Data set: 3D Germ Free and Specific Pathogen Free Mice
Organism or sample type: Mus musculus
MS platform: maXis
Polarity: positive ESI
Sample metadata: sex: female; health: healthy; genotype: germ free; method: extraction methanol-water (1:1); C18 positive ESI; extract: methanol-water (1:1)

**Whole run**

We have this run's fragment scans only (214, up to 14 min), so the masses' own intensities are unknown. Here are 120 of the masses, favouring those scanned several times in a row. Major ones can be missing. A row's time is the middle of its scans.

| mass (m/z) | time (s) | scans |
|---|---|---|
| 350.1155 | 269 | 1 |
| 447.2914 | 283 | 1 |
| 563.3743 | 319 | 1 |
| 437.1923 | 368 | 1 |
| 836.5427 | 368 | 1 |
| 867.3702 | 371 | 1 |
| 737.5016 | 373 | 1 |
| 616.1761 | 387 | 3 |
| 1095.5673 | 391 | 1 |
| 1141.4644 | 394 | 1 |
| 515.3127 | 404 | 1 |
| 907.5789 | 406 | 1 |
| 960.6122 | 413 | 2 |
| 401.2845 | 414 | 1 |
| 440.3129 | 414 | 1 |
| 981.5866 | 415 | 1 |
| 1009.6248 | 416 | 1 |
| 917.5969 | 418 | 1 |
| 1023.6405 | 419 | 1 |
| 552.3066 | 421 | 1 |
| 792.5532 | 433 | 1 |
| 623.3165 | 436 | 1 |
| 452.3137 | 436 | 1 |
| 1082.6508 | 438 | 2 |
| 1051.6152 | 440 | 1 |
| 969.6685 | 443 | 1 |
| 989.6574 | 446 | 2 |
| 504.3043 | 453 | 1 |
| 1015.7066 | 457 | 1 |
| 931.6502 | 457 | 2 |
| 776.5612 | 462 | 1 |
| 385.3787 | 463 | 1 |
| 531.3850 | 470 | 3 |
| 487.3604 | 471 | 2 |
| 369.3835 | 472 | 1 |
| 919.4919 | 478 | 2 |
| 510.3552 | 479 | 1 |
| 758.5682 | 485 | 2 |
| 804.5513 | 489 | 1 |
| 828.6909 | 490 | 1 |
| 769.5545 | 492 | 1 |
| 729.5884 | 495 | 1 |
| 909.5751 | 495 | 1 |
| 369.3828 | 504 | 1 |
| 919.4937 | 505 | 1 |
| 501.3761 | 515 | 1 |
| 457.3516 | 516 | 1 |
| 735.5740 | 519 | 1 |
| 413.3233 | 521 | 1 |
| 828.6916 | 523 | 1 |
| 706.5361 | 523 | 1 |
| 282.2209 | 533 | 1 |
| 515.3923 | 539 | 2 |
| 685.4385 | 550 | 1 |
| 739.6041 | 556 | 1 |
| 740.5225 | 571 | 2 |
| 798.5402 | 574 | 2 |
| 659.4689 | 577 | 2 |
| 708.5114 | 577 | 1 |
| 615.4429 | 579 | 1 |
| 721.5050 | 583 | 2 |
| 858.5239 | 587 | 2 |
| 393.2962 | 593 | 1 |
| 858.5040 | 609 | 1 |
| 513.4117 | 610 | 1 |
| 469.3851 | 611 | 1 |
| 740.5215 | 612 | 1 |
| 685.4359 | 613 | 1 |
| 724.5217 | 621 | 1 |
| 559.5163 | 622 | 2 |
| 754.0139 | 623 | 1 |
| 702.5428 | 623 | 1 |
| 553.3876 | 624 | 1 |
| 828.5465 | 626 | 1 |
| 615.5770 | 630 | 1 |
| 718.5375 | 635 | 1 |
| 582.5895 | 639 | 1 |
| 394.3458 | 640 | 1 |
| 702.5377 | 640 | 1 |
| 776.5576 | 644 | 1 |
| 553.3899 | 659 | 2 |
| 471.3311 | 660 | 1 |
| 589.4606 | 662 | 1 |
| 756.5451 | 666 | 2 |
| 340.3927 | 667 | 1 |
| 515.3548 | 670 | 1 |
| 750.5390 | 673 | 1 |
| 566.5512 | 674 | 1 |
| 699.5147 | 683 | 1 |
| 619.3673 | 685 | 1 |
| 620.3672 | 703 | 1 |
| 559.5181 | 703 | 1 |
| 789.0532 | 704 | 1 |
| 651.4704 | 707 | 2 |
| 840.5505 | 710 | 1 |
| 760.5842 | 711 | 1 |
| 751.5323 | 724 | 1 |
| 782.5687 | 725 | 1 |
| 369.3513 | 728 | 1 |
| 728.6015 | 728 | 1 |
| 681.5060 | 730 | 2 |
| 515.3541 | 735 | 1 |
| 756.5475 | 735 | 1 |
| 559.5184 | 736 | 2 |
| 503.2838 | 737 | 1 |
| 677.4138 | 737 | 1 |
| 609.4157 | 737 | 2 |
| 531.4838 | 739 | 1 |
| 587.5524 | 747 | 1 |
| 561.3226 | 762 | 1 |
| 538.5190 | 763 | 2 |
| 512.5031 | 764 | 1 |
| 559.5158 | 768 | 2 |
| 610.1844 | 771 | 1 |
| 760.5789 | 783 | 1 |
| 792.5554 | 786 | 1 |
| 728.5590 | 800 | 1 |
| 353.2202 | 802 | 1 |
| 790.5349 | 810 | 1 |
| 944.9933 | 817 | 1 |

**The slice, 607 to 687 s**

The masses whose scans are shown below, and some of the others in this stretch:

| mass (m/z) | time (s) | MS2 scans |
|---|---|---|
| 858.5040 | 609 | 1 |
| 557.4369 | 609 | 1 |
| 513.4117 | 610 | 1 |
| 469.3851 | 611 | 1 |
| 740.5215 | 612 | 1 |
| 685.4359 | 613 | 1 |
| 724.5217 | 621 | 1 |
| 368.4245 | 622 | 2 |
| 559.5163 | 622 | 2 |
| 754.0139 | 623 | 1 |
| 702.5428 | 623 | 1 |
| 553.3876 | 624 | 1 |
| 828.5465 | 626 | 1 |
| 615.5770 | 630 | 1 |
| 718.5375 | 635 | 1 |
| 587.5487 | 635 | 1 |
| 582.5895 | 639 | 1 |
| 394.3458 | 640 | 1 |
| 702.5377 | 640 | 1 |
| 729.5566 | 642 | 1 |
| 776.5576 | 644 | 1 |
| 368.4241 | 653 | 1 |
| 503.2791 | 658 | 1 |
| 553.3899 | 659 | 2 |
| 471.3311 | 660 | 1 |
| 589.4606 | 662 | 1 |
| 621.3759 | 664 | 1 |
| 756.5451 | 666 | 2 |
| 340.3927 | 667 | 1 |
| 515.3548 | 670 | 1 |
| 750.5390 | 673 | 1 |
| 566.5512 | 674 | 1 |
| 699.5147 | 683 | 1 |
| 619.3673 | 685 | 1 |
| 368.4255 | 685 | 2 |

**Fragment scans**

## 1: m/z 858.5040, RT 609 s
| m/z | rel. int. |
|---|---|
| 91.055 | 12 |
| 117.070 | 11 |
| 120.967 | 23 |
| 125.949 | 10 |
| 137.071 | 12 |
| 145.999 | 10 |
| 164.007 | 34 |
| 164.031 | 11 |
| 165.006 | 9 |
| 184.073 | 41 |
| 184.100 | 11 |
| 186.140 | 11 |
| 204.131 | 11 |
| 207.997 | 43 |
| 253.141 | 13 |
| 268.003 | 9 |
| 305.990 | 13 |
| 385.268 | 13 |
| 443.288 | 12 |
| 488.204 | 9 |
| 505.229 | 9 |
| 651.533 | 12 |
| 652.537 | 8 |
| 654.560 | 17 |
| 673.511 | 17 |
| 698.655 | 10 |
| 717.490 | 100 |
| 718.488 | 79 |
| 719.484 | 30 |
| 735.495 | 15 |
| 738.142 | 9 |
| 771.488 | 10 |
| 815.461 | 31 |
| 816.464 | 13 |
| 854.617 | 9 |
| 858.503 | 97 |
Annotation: Best ion formula, uncertain: C49H74NNaO8P+.
Assigned peaks:
858.503: precursor
815.461: C47H69NaO8P+ (loss of C2H5N)
305.990: C11H8NaO7P+•
253.141: C12H22NaO4+
207.997: C3H8NNaO6P+
164.031: C6H7NNaO3+
164.007: C6H5NaO4+•
117.070: C9H9+

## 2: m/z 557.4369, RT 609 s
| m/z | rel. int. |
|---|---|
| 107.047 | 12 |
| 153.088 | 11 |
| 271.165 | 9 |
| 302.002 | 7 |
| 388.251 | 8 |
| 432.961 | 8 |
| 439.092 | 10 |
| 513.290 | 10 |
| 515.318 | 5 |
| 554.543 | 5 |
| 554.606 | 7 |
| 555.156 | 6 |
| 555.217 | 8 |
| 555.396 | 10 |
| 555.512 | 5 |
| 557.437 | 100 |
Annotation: Best ion formula, uncertain: C30H62NaO7+. Another ion of the same compound would help confirm this.

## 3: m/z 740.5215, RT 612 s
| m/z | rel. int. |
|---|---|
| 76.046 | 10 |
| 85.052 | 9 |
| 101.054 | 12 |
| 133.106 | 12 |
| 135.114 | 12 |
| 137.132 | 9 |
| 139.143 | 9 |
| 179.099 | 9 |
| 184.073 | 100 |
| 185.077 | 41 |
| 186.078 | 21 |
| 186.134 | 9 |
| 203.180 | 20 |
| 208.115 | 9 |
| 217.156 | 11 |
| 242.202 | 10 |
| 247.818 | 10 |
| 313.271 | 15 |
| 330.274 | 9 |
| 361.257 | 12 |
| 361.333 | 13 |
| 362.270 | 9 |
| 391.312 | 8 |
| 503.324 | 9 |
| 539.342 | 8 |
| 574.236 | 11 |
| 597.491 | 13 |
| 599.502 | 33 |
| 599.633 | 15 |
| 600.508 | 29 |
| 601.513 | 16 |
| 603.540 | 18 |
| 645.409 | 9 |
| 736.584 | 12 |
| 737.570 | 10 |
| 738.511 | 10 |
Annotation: The ion is C41H75NO8P+.
Assigned peaks:
600.508: C39H68O4+•
599.502: C39H67O4+
597.491: C39H65O4+
362.270: C22H36NO3+
361.333: C21H45O4+
203.180: C15H23+
137.132: C10H17+

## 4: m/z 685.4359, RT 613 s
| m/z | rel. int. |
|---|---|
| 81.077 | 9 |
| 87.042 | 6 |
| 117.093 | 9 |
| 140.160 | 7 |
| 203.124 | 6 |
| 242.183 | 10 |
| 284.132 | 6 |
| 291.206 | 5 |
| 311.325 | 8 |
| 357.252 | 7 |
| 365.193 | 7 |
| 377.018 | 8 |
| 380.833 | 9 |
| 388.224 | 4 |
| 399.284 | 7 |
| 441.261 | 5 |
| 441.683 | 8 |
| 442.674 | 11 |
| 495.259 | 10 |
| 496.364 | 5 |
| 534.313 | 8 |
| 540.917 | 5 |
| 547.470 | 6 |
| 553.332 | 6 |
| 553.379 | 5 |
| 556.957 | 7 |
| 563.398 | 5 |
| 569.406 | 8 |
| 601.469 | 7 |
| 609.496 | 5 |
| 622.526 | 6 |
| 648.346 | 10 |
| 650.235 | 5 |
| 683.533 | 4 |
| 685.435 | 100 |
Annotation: Best ion formula, uncertain: C42H63NaO4P+. Another ion of the same compound would help confirm this.

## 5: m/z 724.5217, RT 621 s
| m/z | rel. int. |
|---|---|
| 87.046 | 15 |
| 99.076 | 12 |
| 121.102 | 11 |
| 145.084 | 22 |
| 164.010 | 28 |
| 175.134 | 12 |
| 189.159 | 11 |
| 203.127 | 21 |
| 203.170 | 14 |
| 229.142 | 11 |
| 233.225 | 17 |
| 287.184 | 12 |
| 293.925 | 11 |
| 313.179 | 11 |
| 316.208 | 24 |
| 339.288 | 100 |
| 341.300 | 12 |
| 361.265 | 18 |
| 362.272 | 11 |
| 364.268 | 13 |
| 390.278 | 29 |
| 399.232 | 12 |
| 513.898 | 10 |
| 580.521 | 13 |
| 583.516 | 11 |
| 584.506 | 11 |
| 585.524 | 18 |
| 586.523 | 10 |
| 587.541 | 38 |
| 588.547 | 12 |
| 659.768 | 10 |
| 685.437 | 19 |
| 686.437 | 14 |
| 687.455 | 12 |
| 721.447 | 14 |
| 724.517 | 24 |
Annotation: A weak lead: PE O-34:2, C39H76NO7P, [M+Na]+. Another ion of the same compound would help confirm this.
Assigned peaks:
724.517: precursor
585.524: C37H70NaO3+
399.232: C21H36O5P+
229.142: C10H22NaO4+
203.127: C10H19O4+

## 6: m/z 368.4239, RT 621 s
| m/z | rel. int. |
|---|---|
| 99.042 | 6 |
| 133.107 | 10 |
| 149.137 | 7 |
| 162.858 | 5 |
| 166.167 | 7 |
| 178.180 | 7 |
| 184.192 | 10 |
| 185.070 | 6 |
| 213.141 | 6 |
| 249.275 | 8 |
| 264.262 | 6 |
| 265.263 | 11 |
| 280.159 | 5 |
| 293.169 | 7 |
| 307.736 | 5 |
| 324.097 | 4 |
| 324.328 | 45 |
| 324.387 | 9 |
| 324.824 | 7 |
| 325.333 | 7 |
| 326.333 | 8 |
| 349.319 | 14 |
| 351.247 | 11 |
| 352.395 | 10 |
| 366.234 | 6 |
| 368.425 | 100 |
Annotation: Best ion formula, uncertain: C25H54N+. Some main peaks are unassigned, so the spectrum may be mixed.

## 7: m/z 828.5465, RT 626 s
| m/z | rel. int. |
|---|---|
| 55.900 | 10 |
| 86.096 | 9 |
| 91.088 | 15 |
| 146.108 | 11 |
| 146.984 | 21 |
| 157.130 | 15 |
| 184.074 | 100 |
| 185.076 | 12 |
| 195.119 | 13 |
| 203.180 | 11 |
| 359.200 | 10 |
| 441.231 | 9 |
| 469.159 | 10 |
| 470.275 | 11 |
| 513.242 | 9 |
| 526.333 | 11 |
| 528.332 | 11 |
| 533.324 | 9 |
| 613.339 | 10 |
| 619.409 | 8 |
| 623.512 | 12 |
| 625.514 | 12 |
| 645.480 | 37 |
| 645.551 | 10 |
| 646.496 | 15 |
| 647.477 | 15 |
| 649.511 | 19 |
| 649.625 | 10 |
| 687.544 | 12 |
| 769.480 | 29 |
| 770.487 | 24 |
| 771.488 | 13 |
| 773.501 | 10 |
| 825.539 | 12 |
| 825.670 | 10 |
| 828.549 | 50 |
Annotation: Best ion formula, uncertain: C46H80NNaO8P+. Another ion of the same compound would help confirm this.
Assigned peaks:
828.549: precursor
773.501: C42H73NNaO8P+•
770.487: C43H72NaO8P+•
769.480: C43H71NaO8P+ (loss of C3H9N)
623.512: C36H73NaO4P+
203.180: C15H23+
146.984: C4H4O4P+
86.096: C5H12N+

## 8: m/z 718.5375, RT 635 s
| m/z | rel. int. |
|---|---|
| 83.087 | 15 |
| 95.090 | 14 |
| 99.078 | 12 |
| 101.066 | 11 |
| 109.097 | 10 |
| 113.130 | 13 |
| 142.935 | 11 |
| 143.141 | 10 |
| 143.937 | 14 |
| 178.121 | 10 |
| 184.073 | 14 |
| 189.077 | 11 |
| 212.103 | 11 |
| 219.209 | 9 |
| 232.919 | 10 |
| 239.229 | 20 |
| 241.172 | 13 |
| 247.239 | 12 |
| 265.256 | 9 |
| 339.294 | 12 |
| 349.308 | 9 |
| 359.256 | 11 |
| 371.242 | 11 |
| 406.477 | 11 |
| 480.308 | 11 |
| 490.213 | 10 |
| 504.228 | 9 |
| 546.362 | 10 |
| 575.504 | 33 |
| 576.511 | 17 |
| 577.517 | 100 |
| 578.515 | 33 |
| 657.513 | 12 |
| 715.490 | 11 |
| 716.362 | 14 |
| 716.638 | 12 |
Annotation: The ion is C39H77NO8P+.
Assigned peaks:
578.515: C36H68NO4+
577.517: C37H69O4+
576.511: C33H71NO4P+
575.504: C37H67O4+
480.308: C23H47NO7P+
359.256: C23H35O3+
339.294: C24H37N+•
189.077: C8H13O5+

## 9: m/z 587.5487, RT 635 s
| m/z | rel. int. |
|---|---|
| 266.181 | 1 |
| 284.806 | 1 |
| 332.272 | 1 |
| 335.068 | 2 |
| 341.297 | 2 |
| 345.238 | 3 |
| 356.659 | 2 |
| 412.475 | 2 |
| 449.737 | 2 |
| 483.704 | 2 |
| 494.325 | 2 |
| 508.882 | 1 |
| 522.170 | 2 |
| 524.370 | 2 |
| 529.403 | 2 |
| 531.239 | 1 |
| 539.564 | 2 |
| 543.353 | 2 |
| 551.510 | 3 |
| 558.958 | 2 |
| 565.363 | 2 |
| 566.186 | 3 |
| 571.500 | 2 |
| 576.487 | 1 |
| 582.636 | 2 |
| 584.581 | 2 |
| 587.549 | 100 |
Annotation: Best ion formula, uncertain: C36H72N2NaO2+. Another ion of the same compound would help confirm this.

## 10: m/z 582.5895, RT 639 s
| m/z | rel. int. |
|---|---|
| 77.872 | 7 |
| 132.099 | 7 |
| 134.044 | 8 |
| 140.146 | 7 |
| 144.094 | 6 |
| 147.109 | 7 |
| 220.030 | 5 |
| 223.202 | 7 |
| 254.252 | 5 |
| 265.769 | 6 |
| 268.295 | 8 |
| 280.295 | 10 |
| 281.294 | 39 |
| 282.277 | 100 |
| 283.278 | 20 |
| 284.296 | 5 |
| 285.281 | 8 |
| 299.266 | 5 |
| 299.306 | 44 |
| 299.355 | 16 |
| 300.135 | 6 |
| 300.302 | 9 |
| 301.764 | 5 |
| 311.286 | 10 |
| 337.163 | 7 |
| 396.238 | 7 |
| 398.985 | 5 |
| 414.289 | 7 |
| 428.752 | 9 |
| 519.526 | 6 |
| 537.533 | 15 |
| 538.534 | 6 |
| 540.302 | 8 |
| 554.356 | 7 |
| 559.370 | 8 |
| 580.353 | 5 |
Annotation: Best ion formula, uncertain: C36H76N3O2+. Another ion of the same compound would help confirm this.

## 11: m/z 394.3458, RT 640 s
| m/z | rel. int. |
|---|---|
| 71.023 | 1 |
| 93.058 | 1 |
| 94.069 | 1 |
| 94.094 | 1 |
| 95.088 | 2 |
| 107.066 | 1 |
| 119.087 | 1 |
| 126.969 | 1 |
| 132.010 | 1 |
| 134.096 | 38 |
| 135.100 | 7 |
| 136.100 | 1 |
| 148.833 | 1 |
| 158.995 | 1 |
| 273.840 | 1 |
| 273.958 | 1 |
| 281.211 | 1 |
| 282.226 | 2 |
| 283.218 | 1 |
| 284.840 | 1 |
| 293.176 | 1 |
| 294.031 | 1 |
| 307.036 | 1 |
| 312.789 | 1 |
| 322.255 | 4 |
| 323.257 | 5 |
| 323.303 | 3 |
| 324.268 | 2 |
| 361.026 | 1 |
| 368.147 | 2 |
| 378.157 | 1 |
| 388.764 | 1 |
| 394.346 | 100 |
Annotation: C28H44N+; most likely C28H43N as [M+H]+. No structure assigned. A better scan would help confirm this.
Assigned peaks:
394.346: precursor
324.268: C23H34N+ (loss of C5H10)
322.255: C23H32N+ (loss of C5H12)
134.096: C9H12N+

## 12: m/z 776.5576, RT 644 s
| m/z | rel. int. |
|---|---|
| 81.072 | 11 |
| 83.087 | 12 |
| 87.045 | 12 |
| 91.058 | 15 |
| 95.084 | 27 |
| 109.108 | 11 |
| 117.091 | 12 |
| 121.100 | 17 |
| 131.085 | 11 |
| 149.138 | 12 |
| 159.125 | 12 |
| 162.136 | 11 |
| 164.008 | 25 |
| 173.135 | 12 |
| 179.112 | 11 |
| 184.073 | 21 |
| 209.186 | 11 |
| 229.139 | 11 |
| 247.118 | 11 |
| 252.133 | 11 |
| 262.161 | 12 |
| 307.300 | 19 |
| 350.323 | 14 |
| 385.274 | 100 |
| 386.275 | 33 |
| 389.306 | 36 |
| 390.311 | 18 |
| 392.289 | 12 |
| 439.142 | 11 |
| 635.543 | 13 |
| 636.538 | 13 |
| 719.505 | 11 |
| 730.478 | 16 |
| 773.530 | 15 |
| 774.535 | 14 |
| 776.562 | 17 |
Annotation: Best ion formula, uncertain: C45H79NO7P+.

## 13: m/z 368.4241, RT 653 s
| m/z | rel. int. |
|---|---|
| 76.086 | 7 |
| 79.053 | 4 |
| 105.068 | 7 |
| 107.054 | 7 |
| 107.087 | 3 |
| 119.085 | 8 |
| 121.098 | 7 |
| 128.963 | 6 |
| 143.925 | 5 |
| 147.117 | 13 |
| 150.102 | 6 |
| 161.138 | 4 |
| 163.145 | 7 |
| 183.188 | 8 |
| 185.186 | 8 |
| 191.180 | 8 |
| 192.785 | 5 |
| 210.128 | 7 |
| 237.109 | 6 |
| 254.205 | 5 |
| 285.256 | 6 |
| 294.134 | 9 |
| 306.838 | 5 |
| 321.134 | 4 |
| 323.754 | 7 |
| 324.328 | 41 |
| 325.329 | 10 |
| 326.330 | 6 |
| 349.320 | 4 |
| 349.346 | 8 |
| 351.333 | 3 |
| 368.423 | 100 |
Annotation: Best ion formula, uncertain: C25H54N+. A better scan would help confirm this.

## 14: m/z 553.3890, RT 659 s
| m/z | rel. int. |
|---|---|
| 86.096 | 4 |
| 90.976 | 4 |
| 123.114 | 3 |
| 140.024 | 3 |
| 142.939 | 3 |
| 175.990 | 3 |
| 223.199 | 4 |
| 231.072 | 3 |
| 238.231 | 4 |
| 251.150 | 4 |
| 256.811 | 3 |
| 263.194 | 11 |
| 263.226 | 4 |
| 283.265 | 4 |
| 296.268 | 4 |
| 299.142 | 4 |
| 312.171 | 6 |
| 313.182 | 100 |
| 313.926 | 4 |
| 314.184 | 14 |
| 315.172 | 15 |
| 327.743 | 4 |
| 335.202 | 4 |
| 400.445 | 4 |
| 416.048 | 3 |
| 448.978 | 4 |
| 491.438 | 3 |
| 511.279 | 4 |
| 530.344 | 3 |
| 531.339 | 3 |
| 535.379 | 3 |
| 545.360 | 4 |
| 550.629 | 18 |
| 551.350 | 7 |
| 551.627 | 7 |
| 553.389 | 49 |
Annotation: Likely vitamin e succinate, Cc1c(C)c2c(c(C)c1OC(=O)CCC(=O)O)CCC(C)(CCCC(C)CCCC(C)CCCC(C)C)O2 or a close isomer (C33H54O5, [M+Na]+). A better scan would help confirm this.
Candidates for C33H54O5 [M+Na]+, with the chance of each:
0.38 vitamin e succinate, Cc1c(C)c2c(c(C)c1OC(=O)CCC(=O)O)CCC(C)(CCCC(C)CCCC(C)CCCC(C)C)O2
0.62 none of these
Assigned peaks:
553.389: precursor
313.182: C20H25O3+

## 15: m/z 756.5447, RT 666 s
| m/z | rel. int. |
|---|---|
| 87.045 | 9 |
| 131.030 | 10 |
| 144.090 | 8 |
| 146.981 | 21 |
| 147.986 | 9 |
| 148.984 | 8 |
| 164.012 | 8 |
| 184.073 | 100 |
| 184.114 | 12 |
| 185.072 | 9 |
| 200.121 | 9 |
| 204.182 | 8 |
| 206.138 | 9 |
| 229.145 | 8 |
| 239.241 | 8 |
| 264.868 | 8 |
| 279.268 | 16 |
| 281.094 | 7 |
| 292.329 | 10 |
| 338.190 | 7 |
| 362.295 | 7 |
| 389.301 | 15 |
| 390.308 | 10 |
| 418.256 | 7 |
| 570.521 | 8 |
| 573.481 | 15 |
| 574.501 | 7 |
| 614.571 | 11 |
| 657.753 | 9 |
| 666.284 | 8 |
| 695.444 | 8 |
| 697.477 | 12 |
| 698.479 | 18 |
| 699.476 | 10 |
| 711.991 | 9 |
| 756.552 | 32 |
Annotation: Small ions: 87.045 C4H7O2+.

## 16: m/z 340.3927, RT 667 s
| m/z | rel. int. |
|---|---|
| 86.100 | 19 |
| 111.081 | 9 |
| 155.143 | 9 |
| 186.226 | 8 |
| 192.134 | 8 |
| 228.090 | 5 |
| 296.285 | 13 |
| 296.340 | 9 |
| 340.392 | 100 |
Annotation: Small ions: 111.081 C7H11O+.

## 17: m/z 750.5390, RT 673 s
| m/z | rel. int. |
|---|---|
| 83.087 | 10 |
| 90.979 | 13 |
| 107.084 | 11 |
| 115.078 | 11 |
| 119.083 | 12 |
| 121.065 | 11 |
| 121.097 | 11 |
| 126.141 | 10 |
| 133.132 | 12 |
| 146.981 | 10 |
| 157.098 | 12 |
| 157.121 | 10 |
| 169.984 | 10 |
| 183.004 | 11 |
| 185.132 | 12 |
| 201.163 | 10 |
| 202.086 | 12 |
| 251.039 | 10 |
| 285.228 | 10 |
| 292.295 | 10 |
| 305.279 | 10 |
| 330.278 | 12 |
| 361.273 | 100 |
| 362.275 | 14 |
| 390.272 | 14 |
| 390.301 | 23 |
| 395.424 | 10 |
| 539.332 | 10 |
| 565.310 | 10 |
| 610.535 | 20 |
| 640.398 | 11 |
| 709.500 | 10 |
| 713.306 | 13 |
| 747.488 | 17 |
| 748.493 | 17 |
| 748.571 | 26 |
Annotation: Best ion formula, uncertain: C43H77NO7P+.

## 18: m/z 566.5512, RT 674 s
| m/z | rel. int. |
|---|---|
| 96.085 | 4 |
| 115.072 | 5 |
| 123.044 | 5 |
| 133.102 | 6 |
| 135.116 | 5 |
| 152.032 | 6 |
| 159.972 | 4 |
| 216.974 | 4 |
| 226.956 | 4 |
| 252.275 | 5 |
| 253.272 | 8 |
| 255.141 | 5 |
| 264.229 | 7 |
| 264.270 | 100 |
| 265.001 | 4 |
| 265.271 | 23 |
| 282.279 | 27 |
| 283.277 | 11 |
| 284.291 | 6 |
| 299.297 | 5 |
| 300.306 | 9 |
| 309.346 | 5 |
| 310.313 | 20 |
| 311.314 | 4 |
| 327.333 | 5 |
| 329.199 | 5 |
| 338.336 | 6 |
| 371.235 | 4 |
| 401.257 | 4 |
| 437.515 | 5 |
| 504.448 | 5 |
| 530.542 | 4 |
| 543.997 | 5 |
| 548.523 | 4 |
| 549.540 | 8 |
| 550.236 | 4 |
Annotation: Cer 18:1;O2/18:0, C36H71NO3, [M+H]+; ceramide by its class-specific fragments.
Assigned peaks:
282.279: C18H36NO+
264.270: C18H34N+
135.116: C10H15+
123.044: C7H7O2+

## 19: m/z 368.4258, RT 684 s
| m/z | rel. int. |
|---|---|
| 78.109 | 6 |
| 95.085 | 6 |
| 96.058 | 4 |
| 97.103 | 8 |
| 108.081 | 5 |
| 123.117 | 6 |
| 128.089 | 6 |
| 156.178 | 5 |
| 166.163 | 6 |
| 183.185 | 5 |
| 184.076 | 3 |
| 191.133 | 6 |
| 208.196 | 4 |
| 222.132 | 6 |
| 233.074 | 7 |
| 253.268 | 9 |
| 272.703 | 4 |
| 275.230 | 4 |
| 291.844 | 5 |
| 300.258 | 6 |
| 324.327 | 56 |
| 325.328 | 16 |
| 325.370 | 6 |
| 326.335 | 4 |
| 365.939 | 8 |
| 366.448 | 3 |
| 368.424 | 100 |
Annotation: Best ion formula, uncertain: C25H54N+. A better scan would help confirm this.

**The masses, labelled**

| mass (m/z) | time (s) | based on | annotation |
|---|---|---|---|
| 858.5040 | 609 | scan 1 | tentatively C49H74NNaO8P+ |
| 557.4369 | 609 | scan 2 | tentatively C30H62NaO7+ |
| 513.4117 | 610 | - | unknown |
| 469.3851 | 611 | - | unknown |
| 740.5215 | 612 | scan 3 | C41H75NO8P+ |
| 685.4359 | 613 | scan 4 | tentatively C42H63NaO4P+ |
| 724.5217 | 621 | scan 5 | tentatively PE O-34:2, C39H76NO7P [M+Na]+ |
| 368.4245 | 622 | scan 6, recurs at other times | tentatively C25H54N+ (the spectrum may be mixed) (perhaps background, or a peak's tail) |
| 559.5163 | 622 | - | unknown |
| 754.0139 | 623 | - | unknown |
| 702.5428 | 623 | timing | probably [M+H]+ of the molecule that gives 724.5217 (tentatively PE O-34:2) |
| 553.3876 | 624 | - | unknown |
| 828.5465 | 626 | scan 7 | tentatively C46H80NNaO8P+ |
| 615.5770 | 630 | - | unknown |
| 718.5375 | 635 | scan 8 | C39H77NO8P+ |
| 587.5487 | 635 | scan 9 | tentatively C36H72N2NaO2+ |
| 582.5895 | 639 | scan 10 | tentatively C36H76N3O2+ |
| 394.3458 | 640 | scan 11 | probably C28H43N [M+H]+ |
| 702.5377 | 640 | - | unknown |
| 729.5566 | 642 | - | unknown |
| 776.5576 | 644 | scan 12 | tentatively C45H79NO7P+ |
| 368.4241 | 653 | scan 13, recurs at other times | tentatively C25H54N+ (perhaps background, or a peak's tail) |
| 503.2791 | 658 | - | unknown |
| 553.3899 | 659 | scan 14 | likely vitamin e succinate or an isomer, C33H54O5 [M+Na]+ |
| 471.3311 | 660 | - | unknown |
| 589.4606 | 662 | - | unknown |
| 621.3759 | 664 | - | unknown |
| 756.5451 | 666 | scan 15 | unknown |
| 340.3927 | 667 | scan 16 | unknown |
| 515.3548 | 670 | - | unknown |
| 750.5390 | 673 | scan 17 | tentatively C43H77NO7P+ |
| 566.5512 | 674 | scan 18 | Cer 18:1;O2/18:0, C36H71NO3 [M+H]+ |
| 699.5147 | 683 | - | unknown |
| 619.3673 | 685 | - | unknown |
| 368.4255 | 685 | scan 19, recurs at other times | tentatively C25H54N+ (perhaps background, or a peak's tail) |

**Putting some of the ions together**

- At 621 s, 2 masses probably come from one molecule, tentatively PE O-34:2 (C39H76NO7P): 724.5217 [M+Na]+ and 702.5428 [M+H]+.